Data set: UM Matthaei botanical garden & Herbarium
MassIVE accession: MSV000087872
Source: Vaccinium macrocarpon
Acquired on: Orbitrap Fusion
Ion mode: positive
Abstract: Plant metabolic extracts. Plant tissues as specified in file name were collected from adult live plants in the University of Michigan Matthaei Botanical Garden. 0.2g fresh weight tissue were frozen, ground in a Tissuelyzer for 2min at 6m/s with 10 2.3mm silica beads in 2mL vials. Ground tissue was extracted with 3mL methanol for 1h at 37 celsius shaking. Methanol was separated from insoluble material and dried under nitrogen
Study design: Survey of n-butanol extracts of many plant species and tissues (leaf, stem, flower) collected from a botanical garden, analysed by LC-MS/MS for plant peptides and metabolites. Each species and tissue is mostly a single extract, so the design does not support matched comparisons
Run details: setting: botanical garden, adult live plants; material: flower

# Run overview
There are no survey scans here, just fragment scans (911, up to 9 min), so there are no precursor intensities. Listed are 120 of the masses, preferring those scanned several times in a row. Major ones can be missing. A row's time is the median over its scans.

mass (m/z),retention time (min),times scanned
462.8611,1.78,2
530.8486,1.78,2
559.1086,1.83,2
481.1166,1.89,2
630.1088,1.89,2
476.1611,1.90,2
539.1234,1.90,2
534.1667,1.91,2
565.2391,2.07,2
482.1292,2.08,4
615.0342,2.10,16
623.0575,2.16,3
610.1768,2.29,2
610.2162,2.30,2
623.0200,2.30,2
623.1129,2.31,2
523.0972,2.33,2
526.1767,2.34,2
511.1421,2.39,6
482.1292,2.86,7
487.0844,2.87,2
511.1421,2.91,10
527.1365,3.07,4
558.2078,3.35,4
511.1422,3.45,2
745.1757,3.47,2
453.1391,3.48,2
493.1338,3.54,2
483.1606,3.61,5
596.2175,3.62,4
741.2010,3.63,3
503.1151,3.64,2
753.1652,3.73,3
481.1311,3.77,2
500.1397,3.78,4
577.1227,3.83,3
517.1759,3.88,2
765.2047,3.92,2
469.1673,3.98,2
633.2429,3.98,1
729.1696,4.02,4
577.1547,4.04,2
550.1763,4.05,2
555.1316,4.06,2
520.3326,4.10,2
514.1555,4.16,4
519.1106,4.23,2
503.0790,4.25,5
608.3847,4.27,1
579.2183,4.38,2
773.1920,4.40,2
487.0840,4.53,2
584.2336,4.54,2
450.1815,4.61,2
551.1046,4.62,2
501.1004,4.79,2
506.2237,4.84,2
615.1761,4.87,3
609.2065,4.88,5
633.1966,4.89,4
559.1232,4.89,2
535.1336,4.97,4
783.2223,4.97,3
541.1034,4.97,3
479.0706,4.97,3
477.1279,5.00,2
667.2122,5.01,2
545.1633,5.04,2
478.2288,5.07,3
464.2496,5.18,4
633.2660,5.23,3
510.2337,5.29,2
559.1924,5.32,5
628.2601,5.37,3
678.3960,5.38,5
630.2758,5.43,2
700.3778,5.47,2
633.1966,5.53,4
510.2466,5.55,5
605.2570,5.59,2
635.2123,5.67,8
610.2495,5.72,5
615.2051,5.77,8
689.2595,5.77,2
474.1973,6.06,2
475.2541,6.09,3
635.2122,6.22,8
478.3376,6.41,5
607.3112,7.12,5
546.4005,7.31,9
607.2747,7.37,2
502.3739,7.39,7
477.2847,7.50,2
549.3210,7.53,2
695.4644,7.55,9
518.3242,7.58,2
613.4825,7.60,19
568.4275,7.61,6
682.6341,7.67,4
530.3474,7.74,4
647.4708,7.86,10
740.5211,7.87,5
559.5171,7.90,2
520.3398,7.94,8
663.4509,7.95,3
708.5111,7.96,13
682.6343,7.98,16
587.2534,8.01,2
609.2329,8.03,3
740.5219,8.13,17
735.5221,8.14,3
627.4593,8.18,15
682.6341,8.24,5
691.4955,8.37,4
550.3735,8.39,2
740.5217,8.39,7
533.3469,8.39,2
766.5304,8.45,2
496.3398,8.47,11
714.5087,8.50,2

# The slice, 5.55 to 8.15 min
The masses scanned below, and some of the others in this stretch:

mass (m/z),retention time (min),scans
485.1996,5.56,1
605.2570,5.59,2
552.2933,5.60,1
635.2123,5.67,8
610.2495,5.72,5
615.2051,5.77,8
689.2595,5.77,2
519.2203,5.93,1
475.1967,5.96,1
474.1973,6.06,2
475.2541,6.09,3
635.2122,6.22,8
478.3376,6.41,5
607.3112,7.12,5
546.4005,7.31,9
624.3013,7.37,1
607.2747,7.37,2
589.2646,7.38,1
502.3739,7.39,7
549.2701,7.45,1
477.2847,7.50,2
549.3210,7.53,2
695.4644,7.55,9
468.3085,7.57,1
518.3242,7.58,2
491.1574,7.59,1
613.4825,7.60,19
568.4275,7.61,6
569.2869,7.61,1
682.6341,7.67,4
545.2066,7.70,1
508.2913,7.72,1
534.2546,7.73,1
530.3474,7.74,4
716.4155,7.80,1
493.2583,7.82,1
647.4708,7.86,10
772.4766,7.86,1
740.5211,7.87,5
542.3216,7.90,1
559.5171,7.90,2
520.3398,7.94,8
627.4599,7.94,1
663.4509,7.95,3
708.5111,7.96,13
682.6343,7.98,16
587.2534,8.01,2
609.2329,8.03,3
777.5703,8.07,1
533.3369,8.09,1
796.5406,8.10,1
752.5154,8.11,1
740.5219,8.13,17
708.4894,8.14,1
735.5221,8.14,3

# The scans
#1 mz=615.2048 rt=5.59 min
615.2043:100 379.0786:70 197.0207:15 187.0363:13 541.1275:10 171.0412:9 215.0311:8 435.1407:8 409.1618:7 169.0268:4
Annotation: C29H36NaO13+; most likely C29H36O13 as [M+Na]+. No structure assigned. (p = 0.97). Class: Prenol lipids.
Peaks:
m/z 169.0268 C9H6NaO2+
m/z 171.0412 C9H8NaO2+
m/z 187.0363 C9H8NaO3+
m/z 197.0207 C10H6NaO3+
m/z 215.0311 C10H8NaO4+
m/z 379.0786 C19H16NaO7+
m/z 409.1618 C22H26NaO6+
m/z 435.1407 C23H24NaO7+ loss of C6H12O6
m/z 615.2043 C29H36NaO13+ precursor

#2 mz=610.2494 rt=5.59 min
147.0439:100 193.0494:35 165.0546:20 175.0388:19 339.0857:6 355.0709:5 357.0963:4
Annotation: Comes out with scan 1, and the two masses fit one molecule, C29H36O13, as [M+Na]+ there and [M+NH4]+ here. The ion is then C29H40NO13+.
Peaks:
m/z 147.0439 C9H7O2+
m/z 165.0546 C9H9O3+
m/z 175.0388 C10H7O3+
m/z 193.0494 C10H9O4+
m/z 357.0963 C19H17O7+

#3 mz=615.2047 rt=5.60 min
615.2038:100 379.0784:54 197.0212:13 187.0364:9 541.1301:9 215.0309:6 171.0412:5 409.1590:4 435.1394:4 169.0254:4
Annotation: C29H36NaO13+; most likely C29H36O13 as [M+Na]+. No structure assigned. (p = 0.97). Class: Prenol lipids.
Peaks:
m/z 169.0254 C9H6NaO2+
m/z 171.0412 C9H8NaO2+
m/z 187.0364 C9H8NaO3+
m/z 197.0212 C10H6NaO3+
m/z 215.0309 C10H8NaO4+
m/z 379.0784 C19H16NaO7+
m/z 615.2038 C29H36NaO13+ precursor

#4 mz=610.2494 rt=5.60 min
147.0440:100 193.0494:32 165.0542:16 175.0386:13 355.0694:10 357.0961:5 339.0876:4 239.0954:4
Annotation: Comes out with scan 1, and the two masses fit one molecule, C29H36O13, as [M+Na]+ there and [M+NH4]+ here. The ion is then C29H40NO13+.
Peaks:
m/z 147.0440 C9H7O2+
m/z 165.0542 C9H9O3+
m/z 175.0386 C10H7O3+
m/z 193.0494 C10H9O4+
m/z 357.0961 C19H17O7+

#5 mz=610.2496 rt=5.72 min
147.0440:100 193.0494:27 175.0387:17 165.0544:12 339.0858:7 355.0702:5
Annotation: Appears at about the same time as scan 1, and the two masses fit one molecule, C29H36O13, as [M+Na]+ there and [M+NH4]+ here. So this ion is probably C29H40NO13+.
Peaks:
m/z 147.0440 C9H7O2+
m/z 165.0544 C9H9O3+
m/z 175.0387 C10H7O3+
m/z 193.0494 C10H9O4+

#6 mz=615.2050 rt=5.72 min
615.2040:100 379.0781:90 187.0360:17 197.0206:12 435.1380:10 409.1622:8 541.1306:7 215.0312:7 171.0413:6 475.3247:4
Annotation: C29H36NaO13+; most likely C29H36O13 as [M+Na]+. No structure assigned. (p = 0.97). Class: Prenol lipids.
Peaks:
m/z 171.0413 C9H8NaO2+
m/z 187.0360 C9H8NaO3+
m/z 197.0206 C10H6NaO3+
m/z 215.0312 C10H8NaO4+
m/z 379.0781 C19H16NaO7+
m/z 409.1622 C22H26NaO6+
m/z 541.1306 C25H26NaO12+ loss of C4H10O
m/z 615.2040 C29H36NaO13+ precursor

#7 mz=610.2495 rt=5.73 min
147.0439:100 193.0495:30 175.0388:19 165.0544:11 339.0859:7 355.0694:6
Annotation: Elutes with scan 1, and together they fit one molecule, C29H36O13, as [M+Na]+ there and [M+NH4]+ here. That would make the ion C29H40NO13+.
Peaks:
m/z 147.0439 C9H7O2+
m/z 165.0544 C9H9O3+
m/z 175.0388 C10H7O3+
m/z 193.0495 C10H9O4+

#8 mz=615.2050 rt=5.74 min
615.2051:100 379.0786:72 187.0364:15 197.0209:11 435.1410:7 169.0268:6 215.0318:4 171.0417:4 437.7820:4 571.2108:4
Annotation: C29H36NaO13+; most likely C29H36O13 as [M+Na]+. No structure assigned. (p = 0.96). Class: Prenol lipids.
Peaks:
m/z 169.0268 C9H6NaO2+
m/z 171.0417 C9H8NaO2+
m/z 187.0364 C9H8NaO3+
m/z 197.0209 C10H6NaO3+
m/z 215.0318 C10H8NaO4+
m/z 379.0786 C19H16NaO7+
m/z 435.1410 C23H24NaO7+ loss of C6H12O6
m/z 615.2051 C29H36NaO13+ precursor

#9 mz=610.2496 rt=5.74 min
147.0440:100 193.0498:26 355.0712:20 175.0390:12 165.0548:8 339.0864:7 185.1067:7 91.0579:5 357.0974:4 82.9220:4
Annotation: Elutes with scan 1, and together they fit one molecule, C29H36O13, as [M+Na]+ there and [M+NH4]+ here. So this ion is probably C29H40NO13+.
Peaks:
m/z 147.0440 C9H7O2+
m/z 165.0548 C9H9O3+
m/z 175.0390 C10H7O3+
m/z 193.0498 C10H9O4+
m/z 357.0974 C19H17O7+

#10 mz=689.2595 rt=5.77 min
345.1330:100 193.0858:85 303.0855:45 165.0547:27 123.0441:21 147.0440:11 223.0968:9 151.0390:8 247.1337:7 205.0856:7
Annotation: The ion at 345.1330 would be the monomer if this is a proton-bound dimer. By mass alone: 123.0441 C7H7O2+. No formula scored well. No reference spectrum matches.

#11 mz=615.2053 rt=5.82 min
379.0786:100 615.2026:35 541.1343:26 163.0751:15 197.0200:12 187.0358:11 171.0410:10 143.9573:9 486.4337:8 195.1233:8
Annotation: C29H36NaO13+; most likely C29H36O13 as [M+Na]+. No structure assigned. (p = 0.93). Class: Prenol lipids.
Peaks:
m/z 163.0751 C10H11O2+
m/z 171.0410 C9H8NaO2+
m/z 195.1233 C8H19O5+
m/z 379.0786 C19H16NaO7+
m/z 541.1343 C25H26NaO12+ loss of C4H10O
m/z 615.2026 C29H36NaO13+ precursor

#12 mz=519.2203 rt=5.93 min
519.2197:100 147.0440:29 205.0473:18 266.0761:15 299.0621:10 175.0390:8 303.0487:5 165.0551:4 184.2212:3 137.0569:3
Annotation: Best ion formula, uncertain: C25H36NaO10+. (p = 0.86).
Peaks:
m/z 137.0569 C6H10NaO2+
m/z 147.0440 C9H7O2+
m/z 165.0551 C9H9O3+
m/z 175.0390 C10H7O3+
m/z 205.0473 C9H10NaO4+
m/z 266.0761 C11H15NaO6+•
m/z 303.0487 C13H12NaO7+
m/z 519.2197 C25H36NaO10+ precursor

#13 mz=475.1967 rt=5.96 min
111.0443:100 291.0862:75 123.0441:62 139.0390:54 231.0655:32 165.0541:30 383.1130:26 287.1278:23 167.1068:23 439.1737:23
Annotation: Best ion formula, uncertain: C25H31O9+. (p = 0.53).
Peaks:
m/z 111.0443 C6H7O2+
m/z 123.0441 C7H7O2+
m/z 139.0390 C7H7O3+
m/z 165.0541 C9H9O3+
m/z 167.1068 C10H15O2+
m/z 231.0655 C13H11O4+
m/z 287.1278 C17H19O4+ loss of C8H12O5
m/z 291.0862 C15H15O6+ loss of C10H16O3

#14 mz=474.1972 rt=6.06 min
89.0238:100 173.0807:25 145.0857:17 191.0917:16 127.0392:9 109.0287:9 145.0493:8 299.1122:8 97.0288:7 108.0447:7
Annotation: Best ion formula, uncertain: C21H32NO11+. (p = 0.83).
Peaks:
m/z 89.0238 C3H5O3+
m/z 97.0288 C5H5O2+
m/z 109.0287 C6H5O2+
m/z 127.0392 C6H7O3+
m/z 145.0493 C6H9O4+
m/z 145.0857 C7H13O3+
m/z 173.0807 C8H13O4+
m/z 191.0917 C8H15O5+
m/z 299.1122 C14H19O7+ loss of C7H13NO4

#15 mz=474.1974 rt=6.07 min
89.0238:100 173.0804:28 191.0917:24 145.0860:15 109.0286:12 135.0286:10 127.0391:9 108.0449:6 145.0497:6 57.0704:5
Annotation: Best ion formula, uncertain: C21H32NO11+. (p = 0.83).
Peaks:
m/z 57.0704 C4H9+
m/z 89.0238 C3H5O3+
m/z 109.0286 C6H5O2+
m/z 127.0391 C6H7O3+
m/z 135.0286 C4H7O5+
m/z 145.0497 C6H9O4+
m/z 145.0860 C7H13O3+
m/z 173.0804 C8H13O4+
m/z 191.0917 C8H15O5+

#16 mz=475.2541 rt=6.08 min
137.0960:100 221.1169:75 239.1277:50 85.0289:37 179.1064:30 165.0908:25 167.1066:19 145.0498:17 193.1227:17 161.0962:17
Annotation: Candidate ion formulas, none certain: C23H39O10+, score 0.90. Under C23H39O10+: fragments: 239.1277 C13H19O4+, 221.1169 C13H17O3+, 193.1227 C12H17O2+, 179.1064 C11H15O2+, 167.1066 C10H15O2+, 165.0908 C10H13O2+, 161.0962 C11H13O+, 145.0498 C6H9O4+, 137.0960 C9H13O+, 85.0289 C4H5O2+. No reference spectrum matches.

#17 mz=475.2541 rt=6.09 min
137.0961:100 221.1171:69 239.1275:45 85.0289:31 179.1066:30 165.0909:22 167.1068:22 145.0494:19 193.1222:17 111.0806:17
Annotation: Candidate ion formulas, none certain: C23H39O10+, score 0.89. Under C23H39O10+: fragment formulas: 239.1275 C13H19O4+, 221.1171 C13H17O3+, 193.1222 C12H17O2+, 179.1066 C11H15O2+, 167.1068 C10H15O2+, 165.0909 C10H13O2+, 145.0494 C6H9O4+, 137.0961 C9H13O+, 111.0806 C7H11O+, 85.0289 C4H5O2+. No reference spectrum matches.

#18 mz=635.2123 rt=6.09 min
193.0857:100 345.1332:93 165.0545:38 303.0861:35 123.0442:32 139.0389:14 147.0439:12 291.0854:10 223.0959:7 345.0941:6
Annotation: C34H35O12+; most likely C34H34O12 as [M+H]+. No structure assigned. (p = 0.99). Class: Flavonoids.
Peaks:
m/z 123.0442 C7H7O2+
m/z 139.0389 C7H7O3+
m/z 147.0439 C9H7O2+
m/z 165.0545 C9H9O3+
m/z 193.0857 C11H13O3+
m/z 223.0959 C12H15O4+
m/z 303.0861 C16H15O6+
m/z 345.1332 C19H21O6+

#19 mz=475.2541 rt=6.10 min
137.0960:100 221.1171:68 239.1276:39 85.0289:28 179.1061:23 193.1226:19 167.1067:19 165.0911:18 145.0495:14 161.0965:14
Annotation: By mass alone: 137.0960 C9H13O+, 85.0289 C4H5O2+. No formula scored well. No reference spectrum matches.

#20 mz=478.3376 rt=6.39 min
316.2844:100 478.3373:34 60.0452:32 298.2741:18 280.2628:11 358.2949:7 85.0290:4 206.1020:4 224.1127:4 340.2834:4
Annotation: A weak lead: HexCer 18:0;O2, C24H47NO8, [M+H]+. (p = 0.62).
Peaks:
m/z 60.0452 C2H6NO+
m/z 85.0290 C4H5O2+
m/z 206.1020 C8H16NO5+
m/z 224.1127 C8H18NO6+
m/z 298.2741 C18H36NO2+ loss of C6H12O6
m/z 316.2844 C18H38NO3+ loss of C6H10O5
m/z 358.2949 C20H40NO4+ loss of C4H8O4
m/z 478.3373 C24H48NO8+ precursor

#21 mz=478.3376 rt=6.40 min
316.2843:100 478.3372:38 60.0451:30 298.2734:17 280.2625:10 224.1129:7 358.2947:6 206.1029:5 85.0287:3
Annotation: A weak lead: HexCer 18:0;O2, C24H47NO8, [M+H]+. (p = 0.62).
Peaks:
m/z 60.0451 C2H6NO+
m/z 206.1029 C8H16NO5+
m/z 224.1129 C8H18NO6+
m/z 298.2734 C18H36NO2+ loss of C6H12O6
m/z 316.2843 C18H38NO3+ loss of C6H10O5
m/z 358.2947 C20H40NO4+ loss of C4H8O4
m/z 478.3372 C24H48NO8+ precursor

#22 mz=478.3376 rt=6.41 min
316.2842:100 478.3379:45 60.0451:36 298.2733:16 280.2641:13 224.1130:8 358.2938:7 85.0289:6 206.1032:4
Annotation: A weak lead: HexCer 18:0;O2, C24H47NO8, [M+H]+. (p = 0.62).
Peaks:
m/z 60.0451 C2H6NO+
m/z 85.0289 C4H5O2+
m/z 206.1032 C8H16NO5+
m/z 224.1130 C8H18NO6+
m/z 280.2641 C18H34NO+ loss of C6H14O7
m/z 316.2842 C18H38NO3+ loss of C6H10O5
m/z 478.3379 C24H48NO8+ precursor

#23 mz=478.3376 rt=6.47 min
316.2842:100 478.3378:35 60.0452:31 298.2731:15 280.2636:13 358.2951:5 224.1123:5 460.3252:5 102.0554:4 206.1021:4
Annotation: A weak lead: HexCer 18:0;O2, C24H47NO8, [M+H]+. (p = 0.62).
Peaks:
m/z 60.0452 C2H6NO+
m/z 102.0554 C4H8NO2+
m/z 224.1123 C8H18NO6+
m/z 280.2636 C18H34NO+ loss of C6H14O7
m/z 316.2842 C18H38NO3+ loss of C6H10O5
m/z 358.2951 C20H40NO4+ loss of C4H8O4
m/z 478.3378 C24H48NO8+ precursor

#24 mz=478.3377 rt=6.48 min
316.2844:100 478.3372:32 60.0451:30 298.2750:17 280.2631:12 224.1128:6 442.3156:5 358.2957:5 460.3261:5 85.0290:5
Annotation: A weak lead: HexCer 18:0;O2, C24H47NO8, [M+H]+. (p = 0.61).
Peaks:
m/z 60.0451 C2H6NO+
m/z 85.0290 C4H5O2+
m/z 224.1128 C8H18NO6+
m/z 280.2631 C18H34NO+ loss of C6H14O7
m/z 298.2750 C18H36NO2+ loss of C6H12O6
m/z 316.2844 C18H38NO3+ loss of C6H10O5
m/z 358.2957 C20H40NO4+ loss of C4H8O4
m/z 442.3156 C24H44NO6+ loss of 2 H2O
m/z 460.3261 C24H46NO7+ loss of H2O
m/z 478.3372 C24H48NO8+ precursor

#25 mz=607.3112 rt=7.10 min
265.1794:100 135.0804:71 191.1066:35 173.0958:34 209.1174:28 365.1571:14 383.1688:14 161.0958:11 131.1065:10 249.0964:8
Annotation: C32H47O11+; most likely C32H46O11 as [M+H]+. No structure assigned. (p = 0.73). Class: Benzene and substituted derivatives.
Peaks:
m/z 131.1065 C7H15O2+
m/z 135.0804 C9H11O+
m/z 161.0958 C11H13O+
m/z 173.0958 C12H13O+
m/z 191.1066 C12H15O2+
m/z 209.1174 C12H17O3+
m/z 249.0964 C10H17O7+
m/z 265.1794 C16H25O3+

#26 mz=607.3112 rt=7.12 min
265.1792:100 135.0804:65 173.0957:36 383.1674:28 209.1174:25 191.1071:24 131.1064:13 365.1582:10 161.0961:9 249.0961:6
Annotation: C32H47O11+; most likely C32H46O11 as [M+H]+. No structure assigned. (p = 0.73). Class: Benzene and substituted derivatives.
Peaks:
m/z 131.1064 C7H15O2+
m/z 135.0804 C9H11O+
m/z 161.0961 C11H13O+
m/z 173.0957 C12H13O+
m/z 191.1071 C12H15O2+
m/z 209.1174 C12H17O3+
m/z 265.1792 C16H25O3+

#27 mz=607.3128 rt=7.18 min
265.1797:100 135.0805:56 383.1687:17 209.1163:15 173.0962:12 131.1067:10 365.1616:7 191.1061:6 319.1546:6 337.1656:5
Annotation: C32H47O11+; most likely C32H46O11 as [M+H]+. No structure assigned. (p = 0.72). Class: Benzene and substituted derivatives.
Peaks:
m/z 131.1067 C7H15O2+
m/z 135.0805 C9H11O+
m/z 173.0962 C12H13O+
m/z 191.1061 C12H15O2+
m/z 265.1797 C16H25O3+
m/z 319.1546 C18H23O5+
m/z 337.1656 C18H25O6+

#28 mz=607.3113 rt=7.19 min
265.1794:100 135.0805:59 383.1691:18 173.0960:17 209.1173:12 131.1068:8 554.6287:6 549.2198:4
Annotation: C32H47O11+; most likely C32H46O11 as [M+H]+. No structure assigned. (p = 0.72). Class: Benzene and substituted derivatives.
Peaks:
m/z 131.1068 C7H15O2+
m/z 135.0805 C9H11O+
m/z 173.0960 C12H13O+
m/z 209.1173 C12H17O3+
m/z 265.1794 C16H25O3+

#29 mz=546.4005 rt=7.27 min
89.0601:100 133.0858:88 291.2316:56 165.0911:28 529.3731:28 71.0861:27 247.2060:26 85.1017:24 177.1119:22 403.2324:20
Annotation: [M+NH4]+ of C29H52O8; a weak lead is CCCCCCCCCc1ccc(OCCOCCOCCOCCOCCOCCOCCO)cc1 or something close to it. (p = 0.52). Class: Benzene and substituted derivatives.
Peaks:
m/z 71.0861 C5H11+
m/z 85.1017 C6H13+
m/z 165.0911 C10H13O2+
m/z 247.2060 C17H27O+
m/z 291.2316 C19H31O2+
m/z 403.2324 C20H35O8+ loss of C9H21N
m/z 529.3731 C29H53O8+ loss of NH3
Chance of each structure for C29H52O8 [M+NH4]+:
CCCCCCCCCc1ccc(OCCOCCOCCOCCOCCOCCOCCO)cc1: 0.22
CCCCCCC(C)(C)c1ccc(OCCOCCOCCOCCOCCOCCOCCO)cc1: 0.18
not listed: 0.60

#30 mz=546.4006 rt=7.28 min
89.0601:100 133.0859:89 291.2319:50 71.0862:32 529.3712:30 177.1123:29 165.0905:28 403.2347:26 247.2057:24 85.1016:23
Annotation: [M+NH4]+ of C29H52O8; a weak lead is CCCCCCCCCc1ccc(OCCOCCOCCOCCOCCOCCOCCO)cc1 or something close to it. (p = 0.52). Class: Benzene and substituted derivatives.
Peaks:
m/z 71.0862 C5H11+
m/z 85.1016 C6H13+
m/z 165.0905 C10H13O2+
m/z 247.2057 C17H27O+
m/z 291.2319 C19H31O2+
m/z 403.2347 C20H35O8+ loss of C9H21N
Chance of each structure for C29H52O8 [M+NH4]+:
CCCCCCCCCc1ccc(OCCOCCOCCOCCOCCOCCOCCO)cc1: 0.22
CCCCCCC(C)(C)c1ccc(OCCOCCOCCOCCOCCOCCOCCO)cc1: 0.18
not listed: 0.60

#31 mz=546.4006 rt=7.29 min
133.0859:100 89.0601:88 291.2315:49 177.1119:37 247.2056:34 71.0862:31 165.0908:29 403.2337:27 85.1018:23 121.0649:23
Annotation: [M+NH4]+ of C29H52O8; a weak lead is CCCCCCCCCc1ccc(OCCOCCOCCOCCOCCOCCOCCO)cc1 or something close to it. (p = 0.52). Class: Benzene and substituted derivatives.
Peaks:
m/z 71.0862 C5H11+
m/z 85.1018 C6H13+
m/z 121.0649 C8H9O+
m/z 165.0908 C10H13O2+
m/z 247.2056 C17H27O+
m/z 291.2315 C19H31O2+
m/z 403.2337 C20H35O8+ loss of C9H21N
Chance of each structure for C29H52O8 [M+NH4]+:
CCCCCCCCCc1ccc(OCCOCCOCCOCCOCCOCCOCCO)cc1: 0.22
CCCCCCC(C)(C)c1ccc(OCCOCCOCCOCCOCCOCCOCCO)cc1: 0.18
not listed: 0.60

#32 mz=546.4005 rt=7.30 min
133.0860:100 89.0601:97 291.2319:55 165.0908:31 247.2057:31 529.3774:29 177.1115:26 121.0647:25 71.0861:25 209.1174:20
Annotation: [M+NH4]+ of C29H52O8; a weak lead is CCCCCCCCCc1ccc(OCCOCCOCCOCCOCCOCCOCCO)cc1 or something close to it. (p = 0.52). Class: Benzene and substituted derivatives.
Peaks:
m/z 71.0861 C5H11+
m/z 121.0647 C8H9O+
m/z 165.0908 C10H13O2+
m/z 209.1174 C12H17O3+
m/z 247.2057 C17H27O+
m/z 291.2319 C19H31O2+
Chance of each structure for C29H52O8 [M+NH4]+:
CCCCCCCCCc1ccc(OCCOCCOCCOCCOCCOCCOCCO)cc1: 0.22
CCCCCCC(C)(C)c1ccc(OCCOCCOCCOCCOCCOCCOCCO)cc1: 0.18
not listed: 0.60

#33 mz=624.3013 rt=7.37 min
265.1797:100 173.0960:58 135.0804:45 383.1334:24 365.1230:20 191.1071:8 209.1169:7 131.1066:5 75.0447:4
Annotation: The ion is C31H46NO12+. This ion alone may not settle the call. (p = 0.92).
Peaks:
m/z 75.0447 C3H7O2+
m/z 131.1066 C7H15O2+
m/z 135.0804 C9H11O+
m/z 173.0960 C12H13O+
m/z 191.1071 C12H15O2+
m/z 209.1169 C12H17O3+
m/z 265.1797 C16H25O3+
m/z 365.1230 C18H21O8+
m/z 383.1334 C18H23O9+

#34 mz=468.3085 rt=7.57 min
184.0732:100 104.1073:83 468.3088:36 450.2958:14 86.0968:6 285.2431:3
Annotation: Level 3: LPC 14:0 | C22H46NO7P | [M+H]+. Branching and the place of the chain on the backbone are not determined.
Peaks:
m/z 86.0968 C5H12N+
m/z 104.1073 C5H14NO+
m/z 184.0732 C5H15NO4P+
m/z 468.3088 C22H47NO7P+ precursor

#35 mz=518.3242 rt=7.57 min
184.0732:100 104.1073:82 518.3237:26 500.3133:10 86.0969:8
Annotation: Fragments are those of a lysophosphatidylcholine. Mass fits LPC 18:3, C26H48NO7P, as [M+H]+.
Peaks:
m/z 86.0969 C5H12N+
m/z 104.1073 C5H14NO+
m/z 184.0732 C5H15NO4P+
m/z 500.3133 C26H47NO6P+ loss of H2O
m/z 518.3237 C26H49NO7P+ precursor

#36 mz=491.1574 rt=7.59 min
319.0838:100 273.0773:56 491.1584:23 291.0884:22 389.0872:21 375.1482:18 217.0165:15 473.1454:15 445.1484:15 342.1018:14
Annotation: Candidate ion formulas, none certain: C25H23N4O7+, score 0.10. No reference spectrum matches.

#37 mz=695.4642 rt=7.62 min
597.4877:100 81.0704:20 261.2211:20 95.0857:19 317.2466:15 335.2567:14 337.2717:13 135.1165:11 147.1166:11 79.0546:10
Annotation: C39H68O8P+; most likely C39H67O8P as [M+H]+. No structure assigned. (p = 0.96). Class: Glycerophospholipids.
Peaks:
m/z 79.0546 C6H7+
m/z 81.0704 C6H9+
m/z 95.0857 C7H11+
m/z 135.1165 C10H15+
m/z 147.1166 C11H15+
m/z 261.2211 C18H29O+
m/z 597.4877 C39H65O4+ loss of H3PO4

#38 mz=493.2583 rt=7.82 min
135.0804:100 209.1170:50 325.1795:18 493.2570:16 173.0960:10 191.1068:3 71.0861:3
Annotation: C30H37O6+; most likely C30H36O6 as [M+H]+. No structure assigned. (p = 0.92). Class: Benzene and substituted derivatives.
Peaks:
m/z 135.0804 C9H11O+
m/z 173.0960 C12H13O+
m/z 209.1170 C12H17O3+
m/z 325.1795 C21H25O3+ loss of C9H12O3
m/z 493.2570 C30H37O6+ precursor
Chance of each structure for C30H36O6 [M+H]+:
C=C(C)c1ccc(OCC(O)COc2ccc(C(C)(C)c3ccc(OCC(O)CO)cc3)cc2)cc1 (in silico): 0.18
not listed: 0.82

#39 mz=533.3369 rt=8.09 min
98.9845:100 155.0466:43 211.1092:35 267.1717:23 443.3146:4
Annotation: The ion is C24H55O8P2+. (p = 0.99). Class: Organic phosphoric acids and derivatives.
Peaks:
m/z 98.9845 H4O4P+
m/z 155.0466 C4H12O4P+
m/z 211.1092 C8H20O4P+
m/z 267.1717 C12H28O4P+

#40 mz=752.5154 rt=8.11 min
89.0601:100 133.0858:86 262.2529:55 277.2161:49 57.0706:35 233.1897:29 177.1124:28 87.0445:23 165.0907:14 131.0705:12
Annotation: The ion is C38H74NO13+. (p = 0.99).
Peaks:
m/z 57.0706 C4H9+
m/z 87.0445 C4H7O2+
m/z 89.0601 C4H9O2+
m/z 131.0705 C6H11O3+
m/z 133.0858 C6H13O3+
m/z 165.0907 C10H13O2+
m/z 177.1124 C8H17O4+
m/z 233.1897 C16H25O+
m/z 262.2529 C18H32N+
m/z 277.2161 C18H29O2+

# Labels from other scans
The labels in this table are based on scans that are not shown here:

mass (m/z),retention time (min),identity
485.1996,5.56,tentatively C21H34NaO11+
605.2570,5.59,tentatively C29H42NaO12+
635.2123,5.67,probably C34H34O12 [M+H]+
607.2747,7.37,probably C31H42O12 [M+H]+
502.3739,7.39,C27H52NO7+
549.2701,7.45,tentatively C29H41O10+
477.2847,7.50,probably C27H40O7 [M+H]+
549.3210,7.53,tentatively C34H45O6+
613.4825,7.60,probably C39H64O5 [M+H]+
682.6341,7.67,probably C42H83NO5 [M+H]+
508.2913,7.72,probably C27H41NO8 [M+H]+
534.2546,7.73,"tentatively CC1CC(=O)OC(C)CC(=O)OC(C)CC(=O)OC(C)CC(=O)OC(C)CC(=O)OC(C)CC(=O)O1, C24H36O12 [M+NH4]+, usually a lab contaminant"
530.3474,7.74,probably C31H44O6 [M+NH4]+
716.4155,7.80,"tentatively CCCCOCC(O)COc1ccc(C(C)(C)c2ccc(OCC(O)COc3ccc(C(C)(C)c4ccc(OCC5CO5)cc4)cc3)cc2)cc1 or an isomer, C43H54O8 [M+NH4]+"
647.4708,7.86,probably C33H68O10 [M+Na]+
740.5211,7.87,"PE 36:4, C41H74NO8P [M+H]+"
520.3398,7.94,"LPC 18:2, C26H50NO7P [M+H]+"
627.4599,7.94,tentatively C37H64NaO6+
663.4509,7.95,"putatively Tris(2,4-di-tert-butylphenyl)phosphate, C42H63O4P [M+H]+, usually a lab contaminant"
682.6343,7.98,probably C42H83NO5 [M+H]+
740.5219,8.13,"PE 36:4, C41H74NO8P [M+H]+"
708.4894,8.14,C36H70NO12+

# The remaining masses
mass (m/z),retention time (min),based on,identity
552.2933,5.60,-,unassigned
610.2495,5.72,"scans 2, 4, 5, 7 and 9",probably C29H36O13 [M+NH4]+
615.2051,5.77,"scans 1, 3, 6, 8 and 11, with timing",probably [M+Na]+ of the molecule that gives 610.2495 (C29H36O13)
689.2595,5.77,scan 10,unassigned
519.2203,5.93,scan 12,tentatively C25H36NaO10+
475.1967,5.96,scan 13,tentatively C25H31O9+
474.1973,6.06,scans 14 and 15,tentatively C21H32NO11+
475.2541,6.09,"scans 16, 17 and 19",unassigned
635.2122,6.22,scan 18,probably C34H34O12 [M+H]+
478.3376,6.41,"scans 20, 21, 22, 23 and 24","tentatively HexCer 18:0;O2, C24H47NO8 [M+H]+"
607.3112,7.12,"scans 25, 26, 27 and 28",probably C32H46O11 [M+H]+
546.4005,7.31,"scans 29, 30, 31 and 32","tentatively CCCCCCCCCc1ccc(OCCOCCOCCOCCOCCOCCOCCO)cc1 or an isomer, C29H52O8 [M+NH4]+, usually a lab contaminant"
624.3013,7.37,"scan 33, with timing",probably [M+NH4]+ of the molecule that gives 607.2747 (C31H42O12)
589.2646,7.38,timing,probably [M+H-H2O]+ of the molecule that gives 607.2747 (C31H42O12)
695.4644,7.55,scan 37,probably C39H67O8P [M+H]+
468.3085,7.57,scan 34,"LPC 14:0, C22H46NO7P [M+H]+"
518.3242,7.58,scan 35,"LPC 18:3, C26H48NO7P [M+H]+"
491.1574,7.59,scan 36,unassigned
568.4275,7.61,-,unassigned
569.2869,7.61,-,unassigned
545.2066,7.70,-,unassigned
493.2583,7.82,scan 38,probably C30H36O6 [M+H]+
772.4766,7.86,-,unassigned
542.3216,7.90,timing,probably [M+Na]+ of the molecule that gives 520.3398 (LPC 18:2)
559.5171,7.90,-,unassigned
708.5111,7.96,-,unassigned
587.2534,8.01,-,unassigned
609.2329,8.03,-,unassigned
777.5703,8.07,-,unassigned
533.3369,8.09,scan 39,C24H55O8P2+
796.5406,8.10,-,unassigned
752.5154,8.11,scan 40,C38H74NO13+
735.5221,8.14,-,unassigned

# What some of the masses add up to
- At 5.72 min, 2 masses probably come from one molecule, C29H36O13: 610.2495 [M+NH4]+ and 615.2051 [M+Na]+.
- At 7.37 min, 3 masses probably come from one molecule, C31H42O12: 607.2747 [M+H]+, 624.3013 [M+NH4]+ and 589.2646 [M+H-H2O]+.
- At 7.94 min, 2 masses probably come from one molecule, LPC 18:2 (C26H50NO7P): 520.3398 [M+H]+ and 542.3216 [M+Na]+.